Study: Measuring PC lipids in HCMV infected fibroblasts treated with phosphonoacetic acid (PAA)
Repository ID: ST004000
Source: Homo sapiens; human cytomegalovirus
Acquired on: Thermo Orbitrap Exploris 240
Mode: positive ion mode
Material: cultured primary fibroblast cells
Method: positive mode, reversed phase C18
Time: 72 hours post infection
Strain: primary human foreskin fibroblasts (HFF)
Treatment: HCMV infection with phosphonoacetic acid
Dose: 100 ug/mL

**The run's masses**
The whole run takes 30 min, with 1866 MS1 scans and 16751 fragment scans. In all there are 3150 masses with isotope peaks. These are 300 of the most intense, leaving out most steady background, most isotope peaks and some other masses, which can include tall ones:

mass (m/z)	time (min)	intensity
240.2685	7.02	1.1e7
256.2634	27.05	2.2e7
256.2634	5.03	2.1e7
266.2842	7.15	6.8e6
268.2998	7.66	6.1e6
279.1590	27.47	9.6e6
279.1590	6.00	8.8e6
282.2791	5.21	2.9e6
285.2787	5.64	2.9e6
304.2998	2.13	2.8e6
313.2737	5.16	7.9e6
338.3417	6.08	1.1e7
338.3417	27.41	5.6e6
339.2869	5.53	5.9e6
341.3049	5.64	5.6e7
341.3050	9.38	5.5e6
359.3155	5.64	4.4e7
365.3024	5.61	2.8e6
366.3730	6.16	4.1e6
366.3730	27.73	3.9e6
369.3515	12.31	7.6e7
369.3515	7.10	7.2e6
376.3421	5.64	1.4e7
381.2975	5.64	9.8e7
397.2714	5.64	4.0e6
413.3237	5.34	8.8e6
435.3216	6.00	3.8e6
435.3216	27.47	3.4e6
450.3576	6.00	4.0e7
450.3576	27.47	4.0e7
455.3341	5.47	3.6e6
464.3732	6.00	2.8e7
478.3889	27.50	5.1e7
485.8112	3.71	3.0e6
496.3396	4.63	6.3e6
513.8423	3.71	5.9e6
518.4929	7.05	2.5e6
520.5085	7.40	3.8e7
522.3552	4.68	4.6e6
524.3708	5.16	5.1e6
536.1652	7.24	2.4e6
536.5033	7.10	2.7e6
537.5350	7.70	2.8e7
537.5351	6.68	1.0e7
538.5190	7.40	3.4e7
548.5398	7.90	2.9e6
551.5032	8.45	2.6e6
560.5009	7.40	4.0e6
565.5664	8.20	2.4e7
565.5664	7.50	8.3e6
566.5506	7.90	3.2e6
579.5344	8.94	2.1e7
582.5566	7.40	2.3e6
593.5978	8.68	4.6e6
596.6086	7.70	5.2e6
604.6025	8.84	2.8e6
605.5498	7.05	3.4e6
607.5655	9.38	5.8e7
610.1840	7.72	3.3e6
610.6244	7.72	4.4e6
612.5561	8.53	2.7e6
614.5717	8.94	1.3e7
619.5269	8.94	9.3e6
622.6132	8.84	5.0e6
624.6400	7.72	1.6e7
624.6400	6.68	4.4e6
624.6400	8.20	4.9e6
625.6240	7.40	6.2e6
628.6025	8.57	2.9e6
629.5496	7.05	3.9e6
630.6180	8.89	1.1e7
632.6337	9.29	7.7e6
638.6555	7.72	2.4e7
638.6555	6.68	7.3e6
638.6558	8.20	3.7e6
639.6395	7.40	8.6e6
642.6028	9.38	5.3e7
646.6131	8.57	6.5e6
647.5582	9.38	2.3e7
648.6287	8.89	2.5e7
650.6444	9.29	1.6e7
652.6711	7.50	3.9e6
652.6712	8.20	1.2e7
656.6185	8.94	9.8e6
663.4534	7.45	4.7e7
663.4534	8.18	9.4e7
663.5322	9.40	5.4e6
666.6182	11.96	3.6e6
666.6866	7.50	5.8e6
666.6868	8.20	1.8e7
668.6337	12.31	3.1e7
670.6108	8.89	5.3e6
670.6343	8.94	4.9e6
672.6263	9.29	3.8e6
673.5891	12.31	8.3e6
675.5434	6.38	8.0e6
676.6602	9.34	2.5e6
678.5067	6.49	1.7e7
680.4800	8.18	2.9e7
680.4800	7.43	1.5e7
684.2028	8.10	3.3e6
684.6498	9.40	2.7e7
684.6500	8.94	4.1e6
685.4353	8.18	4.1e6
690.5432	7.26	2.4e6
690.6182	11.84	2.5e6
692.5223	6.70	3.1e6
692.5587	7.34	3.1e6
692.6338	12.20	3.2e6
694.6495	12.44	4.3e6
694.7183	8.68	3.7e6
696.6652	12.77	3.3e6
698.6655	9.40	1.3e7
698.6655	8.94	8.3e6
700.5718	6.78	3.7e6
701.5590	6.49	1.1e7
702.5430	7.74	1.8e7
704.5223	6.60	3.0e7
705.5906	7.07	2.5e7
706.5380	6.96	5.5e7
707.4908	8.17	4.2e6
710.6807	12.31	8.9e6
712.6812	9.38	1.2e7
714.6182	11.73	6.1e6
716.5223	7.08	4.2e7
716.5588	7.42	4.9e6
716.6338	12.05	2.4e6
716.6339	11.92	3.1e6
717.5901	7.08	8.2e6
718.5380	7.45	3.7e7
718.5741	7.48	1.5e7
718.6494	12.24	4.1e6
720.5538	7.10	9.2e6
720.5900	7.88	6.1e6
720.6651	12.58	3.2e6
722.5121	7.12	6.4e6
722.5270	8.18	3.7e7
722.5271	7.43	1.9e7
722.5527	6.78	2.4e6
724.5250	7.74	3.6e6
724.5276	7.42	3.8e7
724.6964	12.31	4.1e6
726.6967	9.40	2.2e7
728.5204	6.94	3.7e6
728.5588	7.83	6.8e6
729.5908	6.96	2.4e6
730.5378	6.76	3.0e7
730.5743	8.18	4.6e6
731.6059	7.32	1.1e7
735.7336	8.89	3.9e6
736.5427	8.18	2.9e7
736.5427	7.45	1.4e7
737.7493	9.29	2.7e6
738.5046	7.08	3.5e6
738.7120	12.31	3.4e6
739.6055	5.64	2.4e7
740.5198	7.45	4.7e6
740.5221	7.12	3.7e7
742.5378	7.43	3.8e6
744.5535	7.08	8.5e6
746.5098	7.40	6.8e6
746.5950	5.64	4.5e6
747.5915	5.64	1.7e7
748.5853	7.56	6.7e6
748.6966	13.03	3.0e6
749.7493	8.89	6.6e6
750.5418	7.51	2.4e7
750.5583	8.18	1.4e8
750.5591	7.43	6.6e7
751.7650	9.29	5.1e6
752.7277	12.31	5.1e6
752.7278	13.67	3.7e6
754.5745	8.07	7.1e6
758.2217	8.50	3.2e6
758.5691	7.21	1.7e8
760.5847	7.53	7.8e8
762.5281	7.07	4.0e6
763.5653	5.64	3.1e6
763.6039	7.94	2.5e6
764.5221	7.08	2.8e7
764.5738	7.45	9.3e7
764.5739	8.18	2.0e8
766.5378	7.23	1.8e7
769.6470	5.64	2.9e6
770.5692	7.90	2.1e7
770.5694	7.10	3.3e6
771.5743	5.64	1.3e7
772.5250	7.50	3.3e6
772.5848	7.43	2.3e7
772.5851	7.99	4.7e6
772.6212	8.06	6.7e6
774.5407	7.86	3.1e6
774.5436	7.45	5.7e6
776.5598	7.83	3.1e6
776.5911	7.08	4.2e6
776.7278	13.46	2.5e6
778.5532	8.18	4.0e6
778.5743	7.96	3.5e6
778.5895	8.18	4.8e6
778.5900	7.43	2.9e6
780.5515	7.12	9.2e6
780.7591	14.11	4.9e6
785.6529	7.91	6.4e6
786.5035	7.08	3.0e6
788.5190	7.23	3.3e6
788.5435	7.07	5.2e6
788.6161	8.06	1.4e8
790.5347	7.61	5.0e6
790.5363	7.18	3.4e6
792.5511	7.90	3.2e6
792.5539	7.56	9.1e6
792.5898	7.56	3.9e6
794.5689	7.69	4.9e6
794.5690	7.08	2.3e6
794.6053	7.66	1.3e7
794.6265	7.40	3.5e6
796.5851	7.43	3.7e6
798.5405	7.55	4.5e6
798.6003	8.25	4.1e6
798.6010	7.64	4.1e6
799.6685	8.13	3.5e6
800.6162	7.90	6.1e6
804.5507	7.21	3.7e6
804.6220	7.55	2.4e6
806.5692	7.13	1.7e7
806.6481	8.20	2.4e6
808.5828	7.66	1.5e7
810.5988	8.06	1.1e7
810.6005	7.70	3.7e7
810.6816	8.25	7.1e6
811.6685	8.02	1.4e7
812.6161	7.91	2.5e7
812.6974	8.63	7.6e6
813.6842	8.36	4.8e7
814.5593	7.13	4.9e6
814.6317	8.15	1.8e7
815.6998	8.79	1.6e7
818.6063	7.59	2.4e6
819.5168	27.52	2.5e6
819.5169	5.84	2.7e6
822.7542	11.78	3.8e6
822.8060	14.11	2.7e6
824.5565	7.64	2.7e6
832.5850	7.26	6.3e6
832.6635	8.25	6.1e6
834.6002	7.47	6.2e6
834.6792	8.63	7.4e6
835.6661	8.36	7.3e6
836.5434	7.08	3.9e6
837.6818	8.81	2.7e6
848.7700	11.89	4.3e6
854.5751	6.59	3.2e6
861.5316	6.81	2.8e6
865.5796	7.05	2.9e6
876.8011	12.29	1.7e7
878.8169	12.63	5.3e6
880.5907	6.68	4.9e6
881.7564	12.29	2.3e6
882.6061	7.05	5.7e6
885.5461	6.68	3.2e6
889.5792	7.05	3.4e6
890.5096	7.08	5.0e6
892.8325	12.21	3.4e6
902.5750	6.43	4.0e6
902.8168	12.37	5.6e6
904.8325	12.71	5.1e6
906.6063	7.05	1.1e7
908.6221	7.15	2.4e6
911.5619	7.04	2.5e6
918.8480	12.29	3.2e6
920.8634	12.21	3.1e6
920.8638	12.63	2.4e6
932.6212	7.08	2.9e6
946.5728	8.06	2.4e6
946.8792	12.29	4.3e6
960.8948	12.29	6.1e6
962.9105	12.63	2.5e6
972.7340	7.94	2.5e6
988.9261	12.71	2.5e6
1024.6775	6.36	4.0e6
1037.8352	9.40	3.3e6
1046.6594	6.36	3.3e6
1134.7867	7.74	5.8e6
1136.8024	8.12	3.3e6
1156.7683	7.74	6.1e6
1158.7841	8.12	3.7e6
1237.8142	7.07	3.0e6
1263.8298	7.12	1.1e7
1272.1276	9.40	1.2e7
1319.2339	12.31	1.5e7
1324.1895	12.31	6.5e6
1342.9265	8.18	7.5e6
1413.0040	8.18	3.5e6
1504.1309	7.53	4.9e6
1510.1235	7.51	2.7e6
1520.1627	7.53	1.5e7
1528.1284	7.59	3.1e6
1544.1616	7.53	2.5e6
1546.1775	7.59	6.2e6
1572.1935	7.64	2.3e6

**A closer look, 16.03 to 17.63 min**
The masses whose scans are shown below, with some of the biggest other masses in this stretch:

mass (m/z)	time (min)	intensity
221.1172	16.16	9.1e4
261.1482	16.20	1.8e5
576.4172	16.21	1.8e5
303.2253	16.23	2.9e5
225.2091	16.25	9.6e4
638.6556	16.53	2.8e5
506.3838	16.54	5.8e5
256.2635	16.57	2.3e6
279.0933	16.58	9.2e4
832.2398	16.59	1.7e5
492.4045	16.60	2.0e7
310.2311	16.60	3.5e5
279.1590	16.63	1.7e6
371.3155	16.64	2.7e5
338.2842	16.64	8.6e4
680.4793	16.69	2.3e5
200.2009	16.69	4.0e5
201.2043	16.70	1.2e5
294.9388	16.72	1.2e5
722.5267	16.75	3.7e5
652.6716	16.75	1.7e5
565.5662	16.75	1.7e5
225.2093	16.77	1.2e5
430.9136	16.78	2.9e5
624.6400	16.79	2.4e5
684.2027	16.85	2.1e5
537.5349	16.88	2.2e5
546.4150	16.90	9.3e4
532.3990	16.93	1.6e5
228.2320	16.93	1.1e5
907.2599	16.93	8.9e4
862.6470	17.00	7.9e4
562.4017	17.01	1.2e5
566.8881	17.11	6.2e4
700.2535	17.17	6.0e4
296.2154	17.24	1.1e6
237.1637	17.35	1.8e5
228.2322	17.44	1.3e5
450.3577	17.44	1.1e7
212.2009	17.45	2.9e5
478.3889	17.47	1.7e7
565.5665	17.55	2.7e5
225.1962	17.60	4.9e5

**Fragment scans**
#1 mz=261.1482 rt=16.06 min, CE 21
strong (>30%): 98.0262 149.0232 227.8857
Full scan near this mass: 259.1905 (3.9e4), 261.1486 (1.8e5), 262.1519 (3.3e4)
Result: Tentative composition C16H21O3+.

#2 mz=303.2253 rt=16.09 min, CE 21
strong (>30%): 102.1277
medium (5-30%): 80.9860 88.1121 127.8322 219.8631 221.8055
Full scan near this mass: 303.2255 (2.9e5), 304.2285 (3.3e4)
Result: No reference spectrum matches. No formula scored well.

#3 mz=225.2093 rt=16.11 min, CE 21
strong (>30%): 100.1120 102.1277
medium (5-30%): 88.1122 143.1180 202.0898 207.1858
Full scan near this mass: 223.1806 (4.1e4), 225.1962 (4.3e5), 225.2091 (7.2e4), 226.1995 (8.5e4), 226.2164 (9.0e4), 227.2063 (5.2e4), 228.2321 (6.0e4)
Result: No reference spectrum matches. No formula scored well. The spectrum may be mixed.

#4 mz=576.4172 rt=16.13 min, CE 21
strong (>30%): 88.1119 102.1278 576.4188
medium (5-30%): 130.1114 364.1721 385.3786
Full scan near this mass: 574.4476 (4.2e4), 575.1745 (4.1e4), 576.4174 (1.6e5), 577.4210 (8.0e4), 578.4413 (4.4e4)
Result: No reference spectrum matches. No formula scored well.

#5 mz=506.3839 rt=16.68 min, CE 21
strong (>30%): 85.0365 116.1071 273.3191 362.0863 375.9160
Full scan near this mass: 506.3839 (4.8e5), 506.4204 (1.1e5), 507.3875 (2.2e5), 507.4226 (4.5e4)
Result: Tentative composition C30H52NO5+. Some main peaks are unassigned, so the spectrum may be mixed.

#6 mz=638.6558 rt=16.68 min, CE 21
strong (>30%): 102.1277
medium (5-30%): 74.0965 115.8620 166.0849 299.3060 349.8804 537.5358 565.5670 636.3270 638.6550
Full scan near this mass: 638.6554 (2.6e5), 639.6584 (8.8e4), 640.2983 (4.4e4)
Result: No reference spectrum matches. Formula candidates: C40H84N3O2+, score 0.48.

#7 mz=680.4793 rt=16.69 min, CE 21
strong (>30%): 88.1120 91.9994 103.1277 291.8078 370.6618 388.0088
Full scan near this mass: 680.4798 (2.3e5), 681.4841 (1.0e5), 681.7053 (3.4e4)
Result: Composition C42H67NO4P+; not identified further. This ion alone may not settle the call. Some main peaks are unassigned, so the spectrum may be mixed.

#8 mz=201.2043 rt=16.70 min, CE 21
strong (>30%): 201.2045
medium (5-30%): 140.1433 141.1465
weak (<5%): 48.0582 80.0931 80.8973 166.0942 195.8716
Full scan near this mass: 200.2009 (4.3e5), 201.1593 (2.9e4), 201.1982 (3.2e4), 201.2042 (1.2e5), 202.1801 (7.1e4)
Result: Composition C12H26NO+; not identified further. What was isolated is the M+1 isotope of that ion.

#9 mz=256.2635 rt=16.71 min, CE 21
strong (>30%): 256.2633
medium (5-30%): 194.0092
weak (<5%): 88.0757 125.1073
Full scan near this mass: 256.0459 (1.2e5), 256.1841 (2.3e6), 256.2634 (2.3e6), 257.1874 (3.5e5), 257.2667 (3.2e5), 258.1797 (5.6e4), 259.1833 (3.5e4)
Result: Composition C16H34NO+; not identified further. May be an in-source fragment. The spectrum may be mixed.

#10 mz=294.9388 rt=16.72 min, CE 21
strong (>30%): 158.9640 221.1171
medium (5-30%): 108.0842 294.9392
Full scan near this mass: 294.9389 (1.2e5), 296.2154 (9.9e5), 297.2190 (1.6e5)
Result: Reads as salt cluster ion. A better scan would help confirm this. (p = 0.93)

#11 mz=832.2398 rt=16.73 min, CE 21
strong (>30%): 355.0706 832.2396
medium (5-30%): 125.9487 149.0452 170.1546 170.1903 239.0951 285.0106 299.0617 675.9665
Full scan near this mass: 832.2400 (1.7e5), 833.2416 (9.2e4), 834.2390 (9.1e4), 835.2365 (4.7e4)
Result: Reads as siloxane background ion. A better scan would help confirm this. (p = 0.93)

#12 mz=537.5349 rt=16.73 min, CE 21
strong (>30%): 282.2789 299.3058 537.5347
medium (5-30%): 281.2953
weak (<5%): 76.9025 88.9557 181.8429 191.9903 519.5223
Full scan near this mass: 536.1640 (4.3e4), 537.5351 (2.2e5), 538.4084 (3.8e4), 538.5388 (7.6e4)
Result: Likely N-[2-(hexadecanoylamino)ethyl]hexadecanamide, CCCCCCCCCCCCCCCC(=O)NCCNC(=O)CCCCCCCCCCCCCCC or a close isomer (C34H68N2O2, [M+H]+). (p = 0.72). Class: Fatty Acyls.
Fragment ions:
  537.5347 C34H69N2O2+ (precursor)
  299.3058 C18H39N2O+
  282.2789 C18H36NO+
  281.2953 C18H37N2+

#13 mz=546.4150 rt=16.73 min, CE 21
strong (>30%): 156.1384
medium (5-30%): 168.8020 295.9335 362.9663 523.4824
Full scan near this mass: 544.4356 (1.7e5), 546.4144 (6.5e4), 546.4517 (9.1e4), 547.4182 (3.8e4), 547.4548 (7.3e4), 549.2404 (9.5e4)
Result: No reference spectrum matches. Formula candidates: C33H56NO5+, score 0.09. The spectrum may be mixed.

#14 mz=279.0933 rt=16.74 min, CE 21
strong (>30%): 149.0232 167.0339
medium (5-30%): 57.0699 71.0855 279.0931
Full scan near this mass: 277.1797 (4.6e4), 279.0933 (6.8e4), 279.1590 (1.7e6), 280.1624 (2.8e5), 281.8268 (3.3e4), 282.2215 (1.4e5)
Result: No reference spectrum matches. No formula scored well. The spectrum may be mixed.

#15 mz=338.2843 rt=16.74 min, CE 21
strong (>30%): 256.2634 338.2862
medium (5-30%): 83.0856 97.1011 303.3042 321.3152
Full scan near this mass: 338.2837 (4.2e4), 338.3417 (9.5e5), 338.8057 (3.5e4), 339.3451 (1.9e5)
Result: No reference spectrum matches. No formula scored well. The spectrum may be mixed.

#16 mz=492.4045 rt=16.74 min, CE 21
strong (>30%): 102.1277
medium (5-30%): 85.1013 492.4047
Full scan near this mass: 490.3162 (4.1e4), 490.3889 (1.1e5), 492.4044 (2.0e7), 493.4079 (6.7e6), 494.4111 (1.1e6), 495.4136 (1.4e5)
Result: Tentative composition C30H54NO4+. (p = 0.51).
Fragment ions:
  492.4047 C30H54NO4+ (precursor)
  102.1277 C6H16N+
  85.1013 C6H13+

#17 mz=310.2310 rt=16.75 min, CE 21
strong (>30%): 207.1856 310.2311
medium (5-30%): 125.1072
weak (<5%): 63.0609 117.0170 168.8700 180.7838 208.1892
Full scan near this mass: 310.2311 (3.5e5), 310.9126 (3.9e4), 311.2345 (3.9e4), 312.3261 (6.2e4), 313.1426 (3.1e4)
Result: [M+H]+ of C17H31N3S; best candidate, uncertain: N,N'-dicyclohexylthiomorpholine-4-carboximidamide, C1CCC(N=C(NC2CCCCC2)N2CCSCC2)CC1. A better scan would help confirm this. (p = 0.52).
Ranked candidates for C17H31N3S [M+H]+:
  N,N'-dicyclohexylthiomorpholine-4-carboximidamide, C1CCC(N=C(NC2CCCCC2)N2CCSCC2)CC1: 0.52
  not listed: 0.48
Fragment ions:
  310.2311 C17H32N3S+ (precursor)
  207.1856 C13H23N2+ (loss of C4H9NS)
  125.1072 C7H13N2+ (loss of C10H19NS)

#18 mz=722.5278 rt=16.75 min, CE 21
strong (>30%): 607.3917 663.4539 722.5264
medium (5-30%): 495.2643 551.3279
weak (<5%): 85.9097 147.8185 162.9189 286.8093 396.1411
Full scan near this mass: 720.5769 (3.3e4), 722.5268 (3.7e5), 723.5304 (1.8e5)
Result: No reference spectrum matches. Formula candidates: C45H73NO4P+, score 0.23. Neutral losses: C3H9N to 663.4539.

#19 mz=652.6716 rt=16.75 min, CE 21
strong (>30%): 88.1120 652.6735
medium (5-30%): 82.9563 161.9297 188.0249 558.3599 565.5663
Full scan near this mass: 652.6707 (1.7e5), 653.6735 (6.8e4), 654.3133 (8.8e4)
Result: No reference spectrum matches. Formula candidates: C41H86N3O2+, score 0.17.

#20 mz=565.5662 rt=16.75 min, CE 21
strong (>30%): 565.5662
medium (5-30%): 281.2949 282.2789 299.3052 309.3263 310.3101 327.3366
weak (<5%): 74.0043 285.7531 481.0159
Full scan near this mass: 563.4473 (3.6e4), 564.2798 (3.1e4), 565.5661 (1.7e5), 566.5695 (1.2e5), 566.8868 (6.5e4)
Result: Likely N-[2-(hexadecanoylamino)ethyl]octadecanamide, CCCCCCCCCCCCCCCCCC(=O)NCCNC(=O)CCCCCCCCCCCCCCC or a close isomer (C36H72N2O2, [M+H]+). (p = 0.72).
Fragment ions:
  565.5662 C36H73N2O2+ (precursor)
  327.3366 C20H43N2O+
  310.3101 C20H40NO+
  309.3263 C20H41N2+
  299.3052 C18H39N2O+
  282.2789 C18H36NO+
  281.2949 C18H37N2+

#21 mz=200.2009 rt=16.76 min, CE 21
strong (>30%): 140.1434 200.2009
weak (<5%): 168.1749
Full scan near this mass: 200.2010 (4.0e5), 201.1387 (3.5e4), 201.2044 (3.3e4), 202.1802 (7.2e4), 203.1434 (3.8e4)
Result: Likely formula C12H25NO ([M+H]+, ion C12H26NO+). (p = 0.76).
Fragment ions:
  200.2009 C12H26NO+ (precursor)
  140.1434 C9H18N+ (loss of C3H8O)

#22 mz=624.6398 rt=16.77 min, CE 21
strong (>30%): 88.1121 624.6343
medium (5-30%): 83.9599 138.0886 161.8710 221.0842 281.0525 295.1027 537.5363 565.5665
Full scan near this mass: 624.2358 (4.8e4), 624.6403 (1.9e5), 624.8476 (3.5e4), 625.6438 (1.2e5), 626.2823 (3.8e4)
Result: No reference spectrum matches. Formula candidates: C39H82N3O2+, score 0.16. Neutral losses: C3H9N to 565.5665.

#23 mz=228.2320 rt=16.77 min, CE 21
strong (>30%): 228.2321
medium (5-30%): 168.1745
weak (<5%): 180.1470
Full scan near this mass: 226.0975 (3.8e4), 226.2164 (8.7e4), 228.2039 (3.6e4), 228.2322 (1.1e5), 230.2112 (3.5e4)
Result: Composition C14H30NO+; not identified further. A better scan would help confirm this. (p = 0.91).
Fragment ions:
  228.2321 C14H30NO+ (precursor)
  168.1745 C11H22N+ (loss of C3H8O)

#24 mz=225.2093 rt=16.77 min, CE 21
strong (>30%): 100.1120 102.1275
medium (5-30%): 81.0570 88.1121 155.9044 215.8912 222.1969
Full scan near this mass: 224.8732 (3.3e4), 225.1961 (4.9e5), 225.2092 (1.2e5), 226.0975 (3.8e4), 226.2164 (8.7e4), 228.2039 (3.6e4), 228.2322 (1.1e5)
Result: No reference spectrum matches. No formula scored well. The spectrum may be mixed.

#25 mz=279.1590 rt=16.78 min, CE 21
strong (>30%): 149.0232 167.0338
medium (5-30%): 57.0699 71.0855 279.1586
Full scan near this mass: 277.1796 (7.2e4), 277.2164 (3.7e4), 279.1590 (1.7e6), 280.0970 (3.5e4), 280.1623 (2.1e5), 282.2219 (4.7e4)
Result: [M+H]+ of C16H22O4; best candidate, uncertain: MEHP, CCCCC(CC)COC(=O)c1ccccc1C(=O)O. (p = 0.67). Class: Benzene and substituted derivatives.
Ranked candidates for C16H22O4 [M+H]+:
  MEHP, CCCCC(CC)COC(=O)c1ccccc1C(=O)O: 0.67
  Octyl hydrogen phthalate, CCCCCCCCOC(=O)c1ccccc1C(=O)O: 0.04
  not listed: 0.29
Fragment ions:
  279.1586 C16H23O4+ (precursor)
  167.0338 C8H7O4+ (loss of C8H16)
  149.0232 C8H5O3+ (loss of C8H18O)
  71.0855 C5H11+
  57.0699 C4H9+

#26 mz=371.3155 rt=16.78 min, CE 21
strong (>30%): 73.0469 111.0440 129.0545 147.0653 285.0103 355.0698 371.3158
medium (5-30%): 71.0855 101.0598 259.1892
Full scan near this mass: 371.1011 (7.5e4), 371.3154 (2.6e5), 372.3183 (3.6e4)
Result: [M+H]+ of C22H42O4, probably Di(2-ethylhexyl) adipate, CCCCC(CC)COC(=O)CCCCC(=O)OCC(CC)CCCC. (p = 0.72). Class: Fatty Acyls.
Ranked candidates for C22H42O4 [M+H]+:
  Di(2-ethylhexyl) adipate, CCCCC(CC)COC(=O)CCCCC(=O)OCC(CC)CCCC: 0.72
  Dioctyl adipate, CCCCCCCCOC(=O)CCCCC(=O)OCCCCCCCC: 0.07
  not listed: 0.21
Fragment ions:
  371.3158 C22H43O4+ (precursor)
  147.0653 C6H11O4+
  129.0545 C6H9O3+
  111.0440 C6H7O2+
  101.0598 C5H9O2+
  71.0855 C5H11+

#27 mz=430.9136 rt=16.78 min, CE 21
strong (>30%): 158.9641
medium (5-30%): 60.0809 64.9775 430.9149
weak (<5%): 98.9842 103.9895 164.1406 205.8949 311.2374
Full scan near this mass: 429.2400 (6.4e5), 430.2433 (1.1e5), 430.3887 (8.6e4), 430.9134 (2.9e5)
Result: Reads as salt cluster ion. A better scan would help confirm this. (p = 0.78)

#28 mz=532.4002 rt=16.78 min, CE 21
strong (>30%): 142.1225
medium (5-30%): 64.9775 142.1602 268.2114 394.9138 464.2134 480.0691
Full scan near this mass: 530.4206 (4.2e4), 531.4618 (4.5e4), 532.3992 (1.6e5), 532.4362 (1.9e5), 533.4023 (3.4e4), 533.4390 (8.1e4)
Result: Tentative composition C32H54NO5+. A better scan would help confirm this. The spectrum may be mixed.

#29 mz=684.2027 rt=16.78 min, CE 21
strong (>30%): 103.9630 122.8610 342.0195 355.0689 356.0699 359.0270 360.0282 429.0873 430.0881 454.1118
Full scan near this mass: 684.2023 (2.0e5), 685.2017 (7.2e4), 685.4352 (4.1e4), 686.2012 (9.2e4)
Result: Reads as siloxane background ion. A better scan would help confirm this. (p = 0.93)

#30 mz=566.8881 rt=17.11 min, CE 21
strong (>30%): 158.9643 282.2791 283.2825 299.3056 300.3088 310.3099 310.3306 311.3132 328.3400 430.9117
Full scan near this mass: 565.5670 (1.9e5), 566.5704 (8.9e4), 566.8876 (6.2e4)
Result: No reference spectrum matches. No formula scored well. The spectrum may be mixed.

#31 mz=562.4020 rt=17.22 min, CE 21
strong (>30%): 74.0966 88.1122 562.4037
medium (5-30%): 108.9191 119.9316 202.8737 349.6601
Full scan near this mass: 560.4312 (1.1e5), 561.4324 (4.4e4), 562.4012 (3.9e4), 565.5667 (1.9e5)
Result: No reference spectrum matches. Formula candidates: C33H57NO4P+, score 0.13.

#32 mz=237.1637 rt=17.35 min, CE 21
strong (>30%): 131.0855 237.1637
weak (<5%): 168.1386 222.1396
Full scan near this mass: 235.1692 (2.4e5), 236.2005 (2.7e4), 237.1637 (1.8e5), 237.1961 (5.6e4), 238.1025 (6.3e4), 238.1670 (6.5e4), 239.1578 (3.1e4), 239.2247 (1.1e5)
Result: Composition C18H21+; not identified further. (p = 0.97).
Fragment ions:
  237.1637 C18H21+ (precursor)
  131.0855 C10H11+ (loss of C8H10)

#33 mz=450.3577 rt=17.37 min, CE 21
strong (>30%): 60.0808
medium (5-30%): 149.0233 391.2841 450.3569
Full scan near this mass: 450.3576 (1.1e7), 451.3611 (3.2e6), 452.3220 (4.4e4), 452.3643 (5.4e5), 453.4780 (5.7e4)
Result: Composition C27H48NO4+; not identified further. (p = 0.97).
Fragment ions:
  450.3569 C27H48NO4+ (precursor)
  391.2841 C24H39O4+ (loss of C3H9N)
  149.0233 C8H5O3+
  60.0808 C3H10N+

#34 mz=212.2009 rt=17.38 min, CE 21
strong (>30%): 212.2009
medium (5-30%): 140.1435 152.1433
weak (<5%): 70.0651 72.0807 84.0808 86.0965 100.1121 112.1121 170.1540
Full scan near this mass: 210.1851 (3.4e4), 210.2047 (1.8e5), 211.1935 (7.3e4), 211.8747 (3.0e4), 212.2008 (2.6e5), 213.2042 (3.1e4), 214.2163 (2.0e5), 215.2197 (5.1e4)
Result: Composition C13H26NO+; not identified further. (p = 0.99).
Fragment ions:
  212.2009 C13H26NO+ (precursor)
  170.1540 C10H20NO+ (loss of C3H6)
  152.1433 C10H18N+ (loss of C3H8O)
  140.1435 C9H18N+ (loss of C4H8O)
  112.1121 C7H14N+ (loss of C6H12O)
  100.1121 C6H14N+ (loss of C7H12O)
  86.0965 C5H12N+ (loss of C8H14O)
  84.0808 C5H10N+ (loss of C8H16O)
  72.0807 C4H10N+ (loss of C9H16O)
  70.0651 C4H8N+ (loss of C9H18O)

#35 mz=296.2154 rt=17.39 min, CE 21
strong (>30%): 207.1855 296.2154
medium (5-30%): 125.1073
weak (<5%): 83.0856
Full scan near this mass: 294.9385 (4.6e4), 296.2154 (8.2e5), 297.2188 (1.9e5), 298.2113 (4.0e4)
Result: Precursor ion composition C16H30N3S+; no structure assigned.
Fragment ions:
  296.2154 C16H30N3S+ (precursor)
  207.1855 C13H23N2+ (loss of C3H7NS)
  125.1073 C7H13N2+ (loss of C9H17NS)

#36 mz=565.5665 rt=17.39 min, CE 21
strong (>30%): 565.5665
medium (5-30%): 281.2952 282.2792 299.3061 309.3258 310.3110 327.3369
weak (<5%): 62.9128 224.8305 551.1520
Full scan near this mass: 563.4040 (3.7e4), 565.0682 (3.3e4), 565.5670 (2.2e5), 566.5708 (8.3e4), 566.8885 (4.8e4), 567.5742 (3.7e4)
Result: Composition C36H73N2O2+; not identified further. (p = 1.00).
Fragment ions:
  565.5665 C36H73N2O2+ (precursor)
  327.3369 C20H43N2O+
  310.3110 C20H40NO+
  309.3258 C20H41N2+
  299.3061 C18H39N2O+
  282.2792 C18H36NO+
  281.2952 C18H37N2+

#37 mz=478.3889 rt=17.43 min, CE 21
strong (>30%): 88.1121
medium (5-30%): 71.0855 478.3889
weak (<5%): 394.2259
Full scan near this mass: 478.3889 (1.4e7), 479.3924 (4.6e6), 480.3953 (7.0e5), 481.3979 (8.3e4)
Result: Composition C29H52NO4+; not identified further. (p = 0.91). Class: Steroids and steroid derivatives.
Fragment ions:
  478.3889 C29H52NO4+ (precursor)
  88.1121 C5H14N+
  71.0855 C5H11+

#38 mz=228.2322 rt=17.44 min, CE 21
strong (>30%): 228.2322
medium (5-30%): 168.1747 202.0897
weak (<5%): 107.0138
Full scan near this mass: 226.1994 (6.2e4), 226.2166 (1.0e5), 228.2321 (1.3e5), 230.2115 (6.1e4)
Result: Composition C14H30NO+; not identified further. (p = 0.98).
Fragment ions:
  228.2322 C14H30NO+ (precursor)
  168.1747 C11H22N+ (loss of C3H8O)

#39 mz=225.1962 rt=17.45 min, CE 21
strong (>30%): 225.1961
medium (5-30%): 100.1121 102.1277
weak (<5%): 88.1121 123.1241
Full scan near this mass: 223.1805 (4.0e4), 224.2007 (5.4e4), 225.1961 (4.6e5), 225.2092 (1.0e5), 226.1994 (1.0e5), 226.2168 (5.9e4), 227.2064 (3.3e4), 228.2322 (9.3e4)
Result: Dicyclohexylurea, O=C(NC1CCCCC1)NC1CCCCC1; C13H24N2O, [M+H]+. No standard was run. (p = 0.92). Class: Organic carbonic acids and derivatives.
Ranked candidates for C13H24N2O [M+H]+:
  Dicyclohexylurea, O=C(NC1CCCCC1)NC1CCCCC1: 0.92
  not listed: 0.08
Fragment ions:
  225.1961 C13H25N2O+ (precursor)
  102.1277 C6H16N+ (loss of C7H9NO)
  100.1121 C6H14N+ (loss of C7H11NO)
  88.1121 C5H14N+ (loss of C8H11NO)

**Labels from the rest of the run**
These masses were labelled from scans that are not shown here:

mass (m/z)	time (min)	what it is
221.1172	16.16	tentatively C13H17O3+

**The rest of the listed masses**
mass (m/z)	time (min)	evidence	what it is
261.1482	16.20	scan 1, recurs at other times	tentatively C16H21O3+ (perhaps background, or a peak's tail)
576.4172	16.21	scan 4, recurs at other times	unknown (perhaps background, or a peak's tail)
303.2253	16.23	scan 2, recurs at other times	unknown (perhaps background, or a peak's tail)
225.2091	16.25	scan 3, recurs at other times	unknown (perhaps background, or a peak's tail)
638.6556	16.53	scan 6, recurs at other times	unknown (perhaps background, or a peak's tail)
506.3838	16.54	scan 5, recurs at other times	tentatively C30H52NO5+ (the spectrum may be mixed) (perhaps background, or a peak's tail)
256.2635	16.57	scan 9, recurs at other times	probably C16H34NO+ (the spectrum may be mixed) (perhaps background, or a peak's tail)
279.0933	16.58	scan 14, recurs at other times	unknown (perhaps background, or a peak's tail)
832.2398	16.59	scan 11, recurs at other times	probably a siloxane background ion (perhaps background, or a peak's tail)
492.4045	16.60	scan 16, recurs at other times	tentatively C30H54NO4+ (perhaps background, or a peak's tail)
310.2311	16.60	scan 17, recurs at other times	tentatively N,N'-dicyclohexylthiomorpholine-4-carboximidamide, C17H31N3S [M+H]+ (perhaps background, or a peak's tail)
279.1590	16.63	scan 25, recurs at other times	tentatively MEHP, C16H22O4 [M+H]+, usually a lab contaminant (perhaps background, or a peak's tail)
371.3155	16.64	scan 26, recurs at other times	likely Di(2-ethylhexyl) adipate, C22H42O4 [M+H]+, usually a lab contaminant (perhaps background, or a peak's tail)
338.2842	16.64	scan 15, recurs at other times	unknown (perhaps background, or a peak's tail)
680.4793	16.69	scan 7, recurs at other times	probably C42H67NO4P+ (the spectrum may be mixed) (perhaps background, or a peak's tail)
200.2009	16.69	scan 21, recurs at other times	probably C12H25NO [M+H]+ (perhaps background, or a peak's tail)
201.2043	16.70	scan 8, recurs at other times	perhaps an isotope peak of C12H26NO+ (perhaps background, or a peak's tail)
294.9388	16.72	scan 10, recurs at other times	probably a salt cluster ion (perhaps background, or a peak's tail)
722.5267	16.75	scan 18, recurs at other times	unknown (perhaps background, or a peak's tail)
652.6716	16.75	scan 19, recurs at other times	unknown (perhaps background, or a peak's tail)
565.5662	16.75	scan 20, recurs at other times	likely N-[2-(hexadecanoylamino)ethyl]octadecanamide or an isomer, C36H72N2O2 [M+H]+, usually a lab contaminant (perhaps background, or a peak's tail)
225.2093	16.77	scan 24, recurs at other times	unknown (perhaps background, or a peak's tail)
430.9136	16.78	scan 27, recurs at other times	probably a salt cluster ion (perhaps background, or a peak's tail)
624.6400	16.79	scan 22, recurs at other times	unknown (perhaps background, or a peak's tail)
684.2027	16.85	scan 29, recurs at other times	probably a siloxane background ion (perhaps background, or a peak's tail)
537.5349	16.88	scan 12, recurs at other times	likely N-[2-(hexadecanoylamino)ethyl]hexadecanamide or an isomer, C34H68N2O2 [M+H]+, usually a lab contaminant (perhaps background, or a peak's tail)
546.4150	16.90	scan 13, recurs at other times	unknown (perhaps background, or a peak's tail)
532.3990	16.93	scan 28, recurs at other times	tentatively C32H54NO5+ (the spectrum may be mixed) (perhaps background, or a peak's tail)
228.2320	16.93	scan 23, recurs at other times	probably C14H30NO+ (perhaps background, or a peak's tail)
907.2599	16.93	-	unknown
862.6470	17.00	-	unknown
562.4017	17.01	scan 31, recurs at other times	unknown (perhaps background, or a peak's tail)
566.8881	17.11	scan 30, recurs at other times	unknown (perhaps background, or a peak's tail)
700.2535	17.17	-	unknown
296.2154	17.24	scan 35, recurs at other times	C16H30N3S+ (perhaps background, or a peak's tail)
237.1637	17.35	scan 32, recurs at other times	C18H21+ (perhaps background, or a peak's tail)
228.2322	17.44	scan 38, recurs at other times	C14H30NO+ (perhaps background, or a peak's tail)
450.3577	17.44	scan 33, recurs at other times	C27H48NO4+ (perhaps background, or a peak's tail)
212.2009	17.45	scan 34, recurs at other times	C13H26NO+ (perhaps background, or a peak's tail)
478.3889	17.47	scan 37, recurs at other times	C29H52NO4+ (perhaps background, or a peak's tail)
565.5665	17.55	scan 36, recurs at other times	C36H73N2O2+ (perhaps background, or a peak's tail)
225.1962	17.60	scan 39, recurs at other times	Dicyclohexylurea, C13H24N2O [M+H]+, usually a lab contaminant (perhaps background, or a peak's tail)